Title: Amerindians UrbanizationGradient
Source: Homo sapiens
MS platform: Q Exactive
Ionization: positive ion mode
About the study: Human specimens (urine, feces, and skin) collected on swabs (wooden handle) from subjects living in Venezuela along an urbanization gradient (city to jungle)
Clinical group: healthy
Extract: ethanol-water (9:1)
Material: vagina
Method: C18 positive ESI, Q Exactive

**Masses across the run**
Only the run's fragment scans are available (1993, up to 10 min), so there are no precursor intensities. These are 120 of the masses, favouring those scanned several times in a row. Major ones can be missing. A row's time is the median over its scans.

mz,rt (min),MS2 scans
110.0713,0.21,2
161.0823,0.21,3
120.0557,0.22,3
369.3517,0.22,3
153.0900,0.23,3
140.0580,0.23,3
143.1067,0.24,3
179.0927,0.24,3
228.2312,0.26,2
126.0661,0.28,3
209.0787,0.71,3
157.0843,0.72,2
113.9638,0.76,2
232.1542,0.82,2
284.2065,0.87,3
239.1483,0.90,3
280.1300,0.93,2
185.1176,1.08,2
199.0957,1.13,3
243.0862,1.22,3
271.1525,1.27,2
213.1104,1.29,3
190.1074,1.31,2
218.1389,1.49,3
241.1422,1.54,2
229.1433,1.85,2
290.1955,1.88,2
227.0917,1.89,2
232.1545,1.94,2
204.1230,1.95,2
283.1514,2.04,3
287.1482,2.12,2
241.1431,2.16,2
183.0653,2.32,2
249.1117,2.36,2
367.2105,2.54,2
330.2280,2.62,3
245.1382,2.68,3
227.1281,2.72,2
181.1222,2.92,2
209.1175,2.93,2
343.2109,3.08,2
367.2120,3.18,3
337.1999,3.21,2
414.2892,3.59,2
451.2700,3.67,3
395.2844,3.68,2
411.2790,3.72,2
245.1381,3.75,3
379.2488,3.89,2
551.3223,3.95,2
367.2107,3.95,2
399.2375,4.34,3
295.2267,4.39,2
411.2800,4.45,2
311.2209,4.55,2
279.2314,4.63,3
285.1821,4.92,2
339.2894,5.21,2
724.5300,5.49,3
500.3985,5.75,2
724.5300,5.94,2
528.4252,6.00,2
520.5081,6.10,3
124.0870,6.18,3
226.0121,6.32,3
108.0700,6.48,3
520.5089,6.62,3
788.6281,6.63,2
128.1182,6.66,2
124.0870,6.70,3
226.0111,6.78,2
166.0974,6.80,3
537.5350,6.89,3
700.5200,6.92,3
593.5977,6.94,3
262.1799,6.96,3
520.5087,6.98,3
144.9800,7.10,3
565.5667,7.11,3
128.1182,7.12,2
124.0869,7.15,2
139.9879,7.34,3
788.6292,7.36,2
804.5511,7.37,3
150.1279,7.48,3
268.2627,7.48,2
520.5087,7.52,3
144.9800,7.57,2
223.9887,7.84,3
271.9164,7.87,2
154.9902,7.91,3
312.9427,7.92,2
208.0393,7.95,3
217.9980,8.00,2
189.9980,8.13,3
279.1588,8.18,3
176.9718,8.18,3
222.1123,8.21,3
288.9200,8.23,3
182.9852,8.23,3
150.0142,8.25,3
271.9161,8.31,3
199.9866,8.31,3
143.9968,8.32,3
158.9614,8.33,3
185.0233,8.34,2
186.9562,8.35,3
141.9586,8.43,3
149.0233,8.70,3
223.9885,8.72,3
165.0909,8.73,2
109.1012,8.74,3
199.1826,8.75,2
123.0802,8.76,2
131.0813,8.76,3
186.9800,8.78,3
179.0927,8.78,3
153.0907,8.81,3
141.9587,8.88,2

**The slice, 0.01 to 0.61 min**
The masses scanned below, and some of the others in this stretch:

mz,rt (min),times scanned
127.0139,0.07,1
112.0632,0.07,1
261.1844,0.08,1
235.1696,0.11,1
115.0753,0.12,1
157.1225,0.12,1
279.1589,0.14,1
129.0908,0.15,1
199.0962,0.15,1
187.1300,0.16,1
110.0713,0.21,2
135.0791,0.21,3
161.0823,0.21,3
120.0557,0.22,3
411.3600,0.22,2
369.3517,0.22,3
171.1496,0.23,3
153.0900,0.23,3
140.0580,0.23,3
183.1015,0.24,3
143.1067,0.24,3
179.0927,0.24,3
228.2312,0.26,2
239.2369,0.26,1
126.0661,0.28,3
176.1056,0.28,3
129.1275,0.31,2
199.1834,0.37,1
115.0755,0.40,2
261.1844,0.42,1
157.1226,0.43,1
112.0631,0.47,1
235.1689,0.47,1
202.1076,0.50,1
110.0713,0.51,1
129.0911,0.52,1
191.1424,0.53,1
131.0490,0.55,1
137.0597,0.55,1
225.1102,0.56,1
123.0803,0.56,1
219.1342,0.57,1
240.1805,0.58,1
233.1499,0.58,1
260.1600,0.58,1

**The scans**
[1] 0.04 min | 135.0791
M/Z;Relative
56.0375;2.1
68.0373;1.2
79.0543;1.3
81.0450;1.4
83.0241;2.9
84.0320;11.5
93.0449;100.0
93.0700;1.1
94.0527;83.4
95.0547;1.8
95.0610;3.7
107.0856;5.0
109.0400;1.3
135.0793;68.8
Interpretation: By mass alone: 107.0856 C8H11+, 93.0449 C5H5N2+.

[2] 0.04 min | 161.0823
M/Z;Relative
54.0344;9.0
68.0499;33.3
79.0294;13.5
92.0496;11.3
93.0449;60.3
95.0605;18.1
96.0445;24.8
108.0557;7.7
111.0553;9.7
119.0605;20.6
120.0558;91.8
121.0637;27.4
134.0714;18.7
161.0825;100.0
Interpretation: The ion is C8H9N4+. Confidence 1.00.
Annotated peaks: 161.0825 precursor | 134.0714 C7H8N3+ loss of HCN | 121.0637 C6H7N3+• | 120.0558 C6H6N3+ loss of C2H3N | 119.0605 C7H7N2+ loss of CH2N2 | 108.0557 C5H6N3+ loss of C3H3N | 95.0605 C5H7N2+ loss of C3H2N2 | 93.0449 C5H5N2+ loss of C3H4N2 | 92.0496 C6H6N+ loss of C2H3N3 | 79.0294 C4H3N2+ loss of C4H6N2 | 68.0499 C4H6N+ loss of C4H3N3 | 54.0344 C3H4N+

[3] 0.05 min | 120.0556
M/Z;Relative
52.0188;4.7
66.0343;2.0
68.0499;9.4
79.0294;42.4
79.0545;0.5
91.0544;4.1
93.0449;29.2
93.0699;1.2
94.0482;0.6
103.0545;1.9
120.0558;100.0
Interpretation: The ion is C6H6N3+. Confidence 1.00.
Annotated peaks: 120.0558 precursor | 93.0449 C5H5N2+ loss of HCN | 79.0294 C4H3N2+ loss of C2H3N | 66.0343 C4H4N+ loss of C2H2N2 | 52.0188 C3H2N+ loss of C3H4N2

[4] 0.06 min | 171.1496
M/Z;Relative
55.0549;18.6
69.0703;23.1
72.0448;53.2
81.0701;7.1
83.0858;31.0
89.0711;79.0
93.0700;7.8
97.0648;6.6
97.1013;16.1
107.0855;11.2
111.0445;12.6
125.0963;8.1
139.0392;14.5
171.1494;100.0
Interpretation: [M+H]+ of C9H18N2O; best candidate, uncertain: 3-Cyclohexyl-1,1-dimethylurea, CN(C)C(=O)NC1CCCCC1. Confidence 0.59.
Annotated peaks: 171.1494 precursor | 107.0855 C8H11+ | 97.1013 C7H13+ loss of C2H6N2O | 97.0648 C6H9O+ loss of C3H10N2 | 93.0700 C7H9+ | 89.0711 C3H9N2O+ loss of C6H10 | 83.0858 C6H11+ loss of C3H8N2O | 81.0701 C6H9+ loss of C3H10N2O | 72.0448 C3H6NO+ loss of C6H13N | 69.0703 C5H9+ | 55.0549 C4H7+
Candidates for C9H18N2O [M+H]+, with the chance of each: 59% 3-Cyclohexyl-1,1-dimethylurea, CN(C)C(=O)NC1CCCCC1 | 41% something else

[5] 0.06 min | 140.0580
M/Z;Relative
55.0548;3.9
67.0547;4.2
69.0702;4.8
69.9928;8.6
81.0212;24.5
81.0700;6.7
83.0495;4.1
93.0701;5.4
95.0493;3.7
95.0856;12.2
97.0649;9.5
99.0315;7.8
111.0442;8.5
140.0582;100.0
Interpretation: By mass alone: 83.0495 C5H7O+, 67.0547 C5H7+.

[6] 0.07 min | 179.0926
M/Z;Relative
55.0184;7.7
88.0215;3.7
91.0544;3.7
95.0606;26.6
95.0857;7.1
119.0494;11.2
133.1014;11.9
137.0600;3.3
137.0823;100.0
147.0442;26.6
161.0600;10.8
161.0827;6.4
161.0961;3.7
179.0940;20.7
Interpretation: C8H11N4O+; most likely C8H10N4O as [M+H]+. No structure assigned. A better scan would help confirm this. Confidence 0.85.
Annotated peaks: 179.0940 precursor | 161.0827 C8H9N4+ loss of H2O | 137.0823 C6H9N4+ loss of C2H2O | 95.0606 C5H7N2+ loss of C3H4N2O | 55.0184 C3H3O+

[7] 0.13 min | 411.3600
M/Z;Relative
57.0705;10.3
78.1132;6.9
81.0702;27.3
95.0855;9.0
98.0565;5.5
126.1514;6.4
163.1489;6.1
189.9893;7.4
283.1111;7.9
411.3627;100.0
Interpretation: Ion formula probably C29H47O+. A better scan would help confirm this. Confidence 0.90.
Annotated peaks: 411.3627 precursor | 163.1489 C12H19+ | 95.0855 C7H11+ | 81.0702 C6H9+ | 57.0705 C4H9+
Candidates for C29H46O [M+H]+, with the chance of each: 34% Stigmasta-3,5-dien-7-one, CCC(CCC(C)C1CCC2C3C(=O)C=C4C=CCCC4(C)C3CCC12C)C(C)C | 5% CCC(C=CC(C)C1CCC2C3CC(=O)C4=CCCCC4(C)C3CCC12C)C(C)C | 4% C=C1C(=O)CC2CCC3(C)C4CCC5(C)C(C(C)CCCC(C)C)CCC5C4CC123 | 57% something else

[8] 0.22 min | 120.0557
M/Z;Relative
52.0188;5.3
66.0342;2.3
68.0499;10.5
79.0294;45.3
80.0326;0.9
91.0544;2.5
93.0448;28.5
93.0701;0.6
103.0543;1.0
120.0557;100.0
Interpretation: The ion is C6H6N3+. Confidence 1.00.
Annotated peaks: 120.0557 precursor | 93.0448 C5H5N2+ loss of HCN | 79.0294 C4H3N2+ loss of C2H3N | 66.0342 C4H4N+ loss of C2H2N2 | 52.0188 C3H2N+ loss of C3H4N2

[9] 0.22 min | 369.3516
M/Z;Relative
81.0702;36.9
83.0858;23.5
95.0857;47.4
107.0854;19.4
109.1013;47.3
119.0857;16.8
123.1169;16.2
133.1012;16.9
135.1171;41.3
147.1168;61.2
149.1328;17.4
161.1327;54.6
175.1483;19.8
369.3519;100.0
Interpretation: The ion is C27H45+. Confidence 1.00. Likely class: Steroids and steroid derivatives.
Annotated peaks: 369.3519 precursor | 175.1483 C13H19+ | 161.1327 C12H17+ | 149.1328 C11H17+ | 147.1168 C11H15+ | 135.1171 C10H15+ | 123.1169 C9H15+ | 119.0857 C9H11+ | 109.1013 C8H13+ | 107.0854 C8H11+ | 95.0857 C7H11+ | 83.0858 C6H11+ | 81.0702 C6H9+

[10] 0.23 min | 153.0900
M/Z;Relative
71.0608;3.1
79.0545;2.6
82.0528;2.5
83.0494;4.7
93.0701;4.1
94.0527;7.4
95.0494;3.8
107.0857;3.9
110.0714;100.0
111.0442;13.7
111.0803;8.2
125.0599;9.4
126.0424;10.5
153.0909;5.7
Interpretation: C9H13O2+; most likely C9H12O2 as [M+H]+. No structure assigned.

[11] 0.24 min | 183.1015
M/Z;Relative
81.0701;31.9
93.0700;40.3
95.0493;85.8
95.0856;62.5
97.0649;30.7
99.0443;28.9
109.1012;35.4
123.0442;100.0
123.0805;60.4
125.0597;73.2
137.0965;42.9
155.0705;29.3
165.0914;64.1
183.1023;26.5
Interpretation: The ion is C10H15O3+. Confidence 1.00.
Annotated peaks: 183.1023 precursor | 165.0914 C10H13O2+ loss of H2O | 155.0705 C8H11O3+ loss of C2H4 | 137.0965 C9H13O+ loss of CH2O2 | 125.0597 C7H9O2+ loss of C3H6O | 123.0442 C7H7O2+ loss of C3H8O | 109.1012 C8H13+ loss of C2H2O3 | 99.0443 C5H7O2+ loss of C5H8O | 97.0649 C6H9O+ loss of C4H6O2 | 95.0856 C7H11+ loss of C3H4O3 | 95.0493 C6H7O+ loss of C4H8O2 | 93.0700 C7H9+ loss of C3H6O3 | 81.0701 C6H9+

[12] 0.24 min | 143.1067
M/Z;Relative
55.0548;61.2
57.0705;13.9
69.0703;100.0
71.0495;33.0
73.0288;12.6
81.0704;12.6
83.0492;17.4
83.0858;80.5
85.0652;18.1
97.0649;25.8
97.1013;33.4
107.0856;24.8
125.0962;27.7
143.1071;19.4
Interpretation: C8H15O2+; most likely C8H14O2 as [M+H]+. No structure assigned. Confidence 0.81.
Annotated peaks: 143.1071 precursor | 107.0856 C8H11+ loss of 2 H2O | 97.1013 C7H13+ loss of CH2O2 | 97.0649 C6H9O+ loss of C2H6O | 85.0652 C5H9O+ loss of C3H6O | 83.0858 C6H11+ loss of C2H4O2 | 83.0492 C5H7O+ loss of C3H8O | 81.0704 C6H9+ loss of C2H6O2 | 73.0288 C3H5O2+ loss of C5H10 | 71.0495 C4H7O+ loss of C4H8O | 69.0703 C5H9+ loss of C3H6O2 | 57.0705 C4H9+ loss of C4H6O2 | 55.0548 C4H7+ loss of C4H8O2
Candidates for C8H14O2 [M+H]+, with the chance of each: 10% CCCC1CCCC(=O)O1 | 90% something else

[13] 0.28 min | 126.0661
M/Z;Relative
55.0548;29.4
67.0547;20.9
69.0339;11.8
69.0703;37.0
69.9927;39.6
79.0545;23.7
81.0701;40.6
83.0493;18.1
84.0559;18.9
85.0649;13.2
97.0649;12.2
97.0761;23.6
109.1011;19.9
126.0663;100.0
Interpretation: The ion is C5H8N3O+. A better scan would help confirm this.

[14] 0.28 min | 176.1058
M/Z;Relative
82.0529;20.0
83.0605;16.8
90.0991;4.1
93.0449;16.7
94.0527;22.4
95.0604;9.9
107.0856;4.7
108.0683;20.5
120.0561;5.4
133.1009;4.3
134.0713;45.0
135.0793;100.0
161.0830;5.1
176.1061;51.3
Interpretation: Unassigned.

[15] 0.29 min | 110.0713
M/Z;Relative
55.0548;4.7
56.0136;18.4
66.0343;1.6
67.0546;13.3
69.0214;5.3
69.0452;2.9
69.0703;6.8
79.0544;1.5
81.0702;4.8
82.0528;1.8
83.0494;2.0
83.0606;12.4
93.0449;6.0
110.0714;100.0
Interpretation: C5H8N3+; most likely C5H7N3 as [M+H]+. No structure assigned.

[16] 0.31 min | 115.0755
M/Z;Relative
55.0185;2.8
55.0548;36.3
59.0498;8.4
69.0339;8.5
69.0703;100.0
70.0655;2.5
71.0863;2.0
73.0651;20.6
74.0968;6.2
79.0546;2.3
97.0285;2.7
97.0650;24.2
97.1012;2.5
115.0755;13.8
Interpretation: C6H11O2+; most likely C6H10O2 as [M+H]+. No structure assigned. Confidence 0.99. Likely class: Lactones.
Annotated peaks: 115.0755 precursor | 97.0650 C6H9O+ loss of H2O | 73.0651 C4H9O+ loss of C2H2O | 69.0703 C5H9+ loss of CH2O2 | 69.0339 C4H5O+ loss of C2H6O | 59.0498 C3H7O+ loss of C3H4O | 55.0548 C4H7+ loss of C2H4O2

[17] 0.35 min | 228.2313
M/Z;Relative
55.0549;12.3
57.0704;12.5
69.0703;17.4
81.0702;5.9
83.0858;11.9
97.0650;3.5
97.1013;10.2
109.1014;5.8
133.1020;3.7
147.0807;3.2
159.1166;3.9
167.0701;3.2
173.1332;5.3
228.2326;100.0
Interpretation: The ion is C14H30NO+. Confidence 0.95.
Annotated peaks: 228.2326 precursor | 109.1014 C8H13+ | 97.1013 C7H13+ | 97.0650 C6H9O+ | 83.0858 C6H11+ | 81.0702 C6H9+ | 69.0703 C5H9+ | 57.0704 C4H9+ | 55.0549 C4H7+

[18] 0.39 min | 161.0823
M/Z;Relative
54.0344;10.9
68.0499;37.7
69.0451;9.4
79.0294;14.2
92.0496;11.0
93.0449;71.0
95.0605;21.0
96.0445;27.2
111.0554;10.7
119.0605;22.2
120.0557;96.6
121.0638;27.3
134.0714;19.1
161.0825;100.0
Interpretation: This mass peaks at the same time as that of scan 6, and together they fit one molecule, C8H10N4O, as [M+H]+ there and [M+H-H2O]+ here. The ion is then C8H9N4+.
Annotated peaks: 161.0825 precursor | 134.0714 C7H8N3+ loss of HCN | 121.0638 C6H7N3+• | 120.0557 C6H6N3+ loss of C2H3N | 119.0605 C7H7N2+ loss of CH2N2 | 95.0605 C5H7N2+ loss of C3H2N2 | 93.0449 C5H5N2+ loss of C3H4N2 | 92.0496 C6H6N+ loss of C2H3N3 | 79.0294 C4H3N2+ loss of C4H6N2 | 69.0451 C3H5N2+ loss of C5H4N2 | 68.0499 C4H6N+ loss of C4H3N3 | 54.0344 C3H4N+

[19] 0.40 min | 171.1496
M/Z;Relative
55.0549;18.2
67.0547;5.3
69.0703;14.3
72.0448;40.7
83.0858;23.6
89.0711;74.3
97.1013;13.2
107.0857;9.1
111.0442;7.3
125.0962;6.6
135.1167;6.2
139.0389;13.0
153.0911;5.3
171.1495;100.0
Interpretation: Tentatively 3-Cyclohexyl-1,1-dimethylurea, CN(C)C(=O)NC1CCCCC1 or a related isomer (C9H18N2O, [M+H]+). Confidence 0.53.
Annotated peaks: 171.1495 precursor | 107.0857 C8H11+ | 97.1013 C7H13+ loss of C2H6N2O | 89.0711 C3H9N2O+ loss of C6H10 | 83.0858 C6H11+ loss of C3H8N2O | 72.0448 C3H6NO+ loss of C6H13N | 69.0703 C5H9+ | 67.0547 C5H7+ | 55.0549 C4H7+
Candidates for C9H18N2O [M+H]+, with the chance of each: 30% 3-Cyclohexyl-1,1-dimethylurea, CN(C)C(=O)NC1CCCCC1 | 70% something else

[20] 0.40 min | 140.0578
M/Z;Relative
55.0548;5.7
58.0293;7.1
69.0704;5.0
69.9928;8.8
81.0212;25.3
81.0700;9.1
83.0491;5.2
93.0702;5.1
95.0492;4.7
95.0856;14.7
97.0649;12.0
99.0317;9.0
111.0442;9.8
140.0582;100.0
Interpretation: Unassigned.

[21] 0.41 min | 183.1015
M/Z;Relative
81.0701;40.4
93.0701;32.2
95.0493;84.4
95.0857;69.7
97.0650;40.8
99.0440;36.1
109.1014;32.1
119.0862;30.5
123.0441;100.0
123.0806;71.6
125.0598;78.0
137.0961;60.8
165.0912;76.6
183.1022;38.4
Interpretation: The ion is C10H15O3+. Confidence 1.00.
Annotated peaks: 183.1022 precursor | 165.0912 C10H13O2+ loss of H2O | 137.0961 C9H13O+ loss of CH2O2 | 125.0598 C7H9O2+ loss of C3H6O | 123.0441 C7H7O2+ loss of C3H8O | 119.0862 C9H11+ loss of CH2O2 + H2O | 109.1014 C8H13+ loss of C2H2O3 | 99.0440 C5H7O2+ loss of C5H8O | 97.0650 C6H9O+ loss of C4H6O2 | 95.0857 C7H11+ loss of C3H4O3 | 95.0493 C6H7O+ loss of C4H8O2 | 93.0701 C7H9+ loss of C3H6O3 | 81.0701 C6H9+

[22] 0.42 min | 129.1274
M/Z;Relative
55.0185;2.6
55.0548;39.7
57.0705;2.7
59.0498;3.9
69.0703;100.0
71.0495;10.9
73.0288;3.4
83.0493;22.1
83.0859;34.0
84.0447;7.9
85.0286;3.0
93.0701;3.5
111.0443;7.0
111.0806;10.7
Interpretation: C8H17O+; most likely C8H16O as [M+H]+. No structure assigned. Confidence 0.95.
Annotated peaks: 83.0859 C6H11+ loss of C2H6O | 71.0495 C4H7O+ loss of C4H10 | 69.0703 C5H9+ loss of C3H8O | 55.0548 C4H7+ loss of C4H10O
Candidates for C8H16O [M+H]+, with the chance of each: 11% 1-Octen-3-ol, C=CC(O)CCCCC | 3% 3,4-dimethylhexanal, CCC(C)C(C)CC=O | 86% something else

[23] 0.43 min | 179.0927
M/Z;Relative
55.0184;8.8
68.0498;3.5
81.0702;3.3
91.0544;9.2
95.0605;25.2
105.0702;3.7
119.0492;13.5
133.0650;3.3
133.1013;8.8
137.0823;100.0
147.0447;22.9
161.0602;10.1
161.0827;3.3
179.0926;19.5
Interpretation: C8H11N4O+; most likely C8H10N4O as [M+H]+. No structure assigned. A better scan would help confirm this. Confidence 0.85.
Annotated peaks: 179.0926 precursor | 137.0823 C6H9N4+ loss of C2H2O | 95.0605 C5H7N2+ loss of C3H4N2O | 55.0184 C3H3O+

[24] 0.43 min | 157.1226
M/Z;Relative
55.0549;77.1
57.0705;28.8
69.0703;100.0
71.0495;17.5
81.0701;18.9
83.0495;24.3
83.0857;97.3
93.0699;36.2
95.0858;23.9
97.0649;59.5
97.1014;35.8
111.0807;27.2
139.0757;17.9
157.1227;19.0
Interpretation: C9H17O2+; most likely C9H16O2 as [M+H]+. No structure assigned. Confidence 0.97. Likely class: Lactones.
Annotated peaks: 157.1227 precursor | 111.0807 C7H11O+ loss of C2H6O | 97.1014 C7H13+ loss of C2H4O2 | 97.0649 C6H9O+ loss of C3H8O | 95.0858 C7H11+ loss of C2H6O2 | 93.0699 C7H9+ | 83.0857 C6H11+ loss of C3H6O2 | 83.0495 C5H7O+ loss of C4H10O | 81.0701 C6H9+ loss of C3H8O2 | 71.0495 C4H7O+ loss of C5H10O | 69.0703 C5H9+ loss of C4H8O2 | 57.0705 C4H9+ | 55.0549 C4H7+
Candidates for C9H16O2 [M+H]+, with the chance of each: 7% Hept-trans-2-en-1-yl acetate, CCCCC=CCOC(C)=O | 6% hex-2-en-1-yl propanoate, CCCC=CCOC(=O)CC | 4% Delta-nonalactone, CCCCC1CCCC(=O)O1 | 3% Allyl hexanoate, C=CCOC(=O)CCCCC | 80% something else

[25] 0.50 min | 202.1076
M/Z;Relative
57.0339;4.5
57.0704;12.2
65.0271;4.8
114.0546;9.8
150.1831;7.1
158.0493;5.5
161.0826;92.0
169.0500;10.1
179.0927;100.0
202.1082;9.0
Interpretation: The ion is C10H12N5+. Much of the strong signal is not assigned to this ion.

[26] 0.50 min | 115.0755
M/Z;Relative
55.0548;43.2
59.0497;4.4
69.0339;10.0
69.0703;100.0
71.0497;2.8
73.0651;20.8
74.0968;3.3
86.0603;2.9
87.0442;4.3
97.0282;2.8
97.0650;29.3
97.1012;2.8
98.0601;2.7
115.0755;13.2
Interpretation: C6H11O2+; most likely C6H10O2 as [M+H]+. No structure assigned. Confidence 0.98.
Annotated peaks: 115.0755 precursor | 97.0650 C6H9O+ loss of H2O | 87.0442 C4H7O2+ loss of C2H4 | 73.0651 C4H9O+ loss of C2H2O | 69.0703 C5H9+ loss of CH2O2 | 69.0339 C4H5O+ loss of C2H6O | 59.0497 C3H7O+ loss of C3H4O | 55.0548 C4H7+ loss of C2H4O2

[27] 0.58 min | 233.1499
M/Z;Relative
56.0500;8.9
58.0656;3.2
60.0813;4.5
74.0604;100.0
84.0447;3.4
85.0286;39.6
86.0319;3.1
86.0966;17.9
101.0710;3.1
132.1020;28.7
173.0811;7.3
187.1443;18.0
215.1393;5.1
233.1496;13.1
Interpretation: C10H21N2O4+; most likely C10H20N2O4 as [M+H]+. No structure assigned. Confidence 0.99.
Annotated peaks: 233.1496 precursor | 215.1393 C10H19N2O3+ loss of H2O | 187.1443 C9H19N2O2+ loss of CH2O2 | 173.0811 C8H13O4+ loss of C2H8N2 | 132.1020 C6H14NO2+ | 86.0966 C5H12N+ | 85.0286 C4H5O2+ | 74.0604 C3H8NO+ | 60.0813 C3H10N+ | 56.0500 C3H6N+

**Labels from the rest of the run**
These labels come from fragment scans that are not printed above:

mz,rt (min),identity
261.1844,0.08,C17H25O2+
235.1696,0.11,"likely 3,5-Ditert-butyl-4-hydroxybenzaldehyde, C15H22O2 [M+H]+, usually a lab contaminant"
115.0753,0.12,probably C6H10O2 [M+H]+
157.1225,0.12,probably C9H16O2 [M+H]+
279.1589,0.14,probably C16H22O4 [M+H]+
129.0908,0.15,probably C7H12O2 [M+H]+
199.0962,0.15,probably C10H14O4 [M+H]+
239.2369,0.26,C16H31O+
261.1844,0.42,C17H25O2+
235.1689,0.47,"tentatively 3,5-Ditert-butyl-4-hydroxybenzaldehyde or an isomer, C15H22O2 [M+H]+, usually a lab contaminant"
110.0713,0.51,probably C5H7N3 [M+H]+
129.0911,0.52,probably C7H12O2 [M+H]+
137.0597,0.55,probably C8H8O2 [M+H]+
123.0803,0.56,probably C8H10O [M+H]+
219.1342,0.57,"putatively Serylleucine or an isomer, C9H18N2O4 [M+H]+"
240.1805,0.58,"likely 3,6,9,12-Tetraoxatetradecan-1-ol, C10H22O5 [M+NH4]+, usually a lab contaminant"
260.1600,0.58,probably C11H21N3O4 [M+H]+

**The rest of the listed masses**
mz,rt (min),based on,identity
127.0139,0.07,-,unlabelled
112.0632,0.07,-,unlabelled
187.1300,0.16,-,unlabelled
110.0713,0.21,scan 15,probably C5H7N3 [M+H]+
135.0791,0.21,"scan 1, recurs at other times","unlabelled (perhaps background, or a peak's tail)"
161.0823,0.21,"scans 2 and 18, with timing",probably [M+H-H2O]+ of the molecule that gives 179.0927 (C8H10N4O)
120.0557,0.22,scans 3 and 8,C6H6N3+
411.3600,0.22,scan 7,tentatively C29H47O+
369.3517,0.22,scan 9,C27H45+
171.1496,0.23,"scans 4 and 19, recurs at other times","tentatively 3-Cyclohexyl-1,1-dimethylurea, C9H18N2O [M+H]+ (perhaps background, or a peak's tail)"
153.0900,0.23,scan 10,probably C9H12O2 [M+H]+
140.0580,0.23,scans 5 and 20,unlabelled
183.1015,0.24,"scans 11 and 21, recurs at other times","C10H15O3+ (perhaps background, or a peak's tail)"
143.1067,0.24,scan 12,probably C8H14O2 [M+H]+
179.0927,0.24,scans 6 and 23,probably C8H10N4O [M+H]+
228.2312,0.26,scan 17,C14H30NO+
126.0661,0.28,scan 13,probably C5H8N3O+
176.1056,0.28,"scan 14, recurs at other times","unlabelled (perhaps background, or a peak's tail)"
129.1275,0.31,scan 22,probably C8H16O [M+H]+
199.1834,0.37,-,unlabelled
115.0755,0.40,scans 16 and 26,probably C6H10O2 [M+H]+
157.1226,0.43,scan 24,probably C9H16O2 [M+H]+
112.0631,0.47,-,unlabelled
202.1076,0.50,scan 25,probably C10H12N5+ (the spectrum may be mixed)
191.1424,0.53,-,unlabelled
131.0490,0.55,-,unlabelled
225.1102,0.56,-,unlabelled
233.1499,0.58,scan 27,probably C10H20N2O4 [M+H]+

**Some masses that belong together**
- At 0.24 min, 2 masses probably come from one molecule, C8H10N4O: 179.0927 [M+H]+ and 161.0823 [M+H-H2O]+.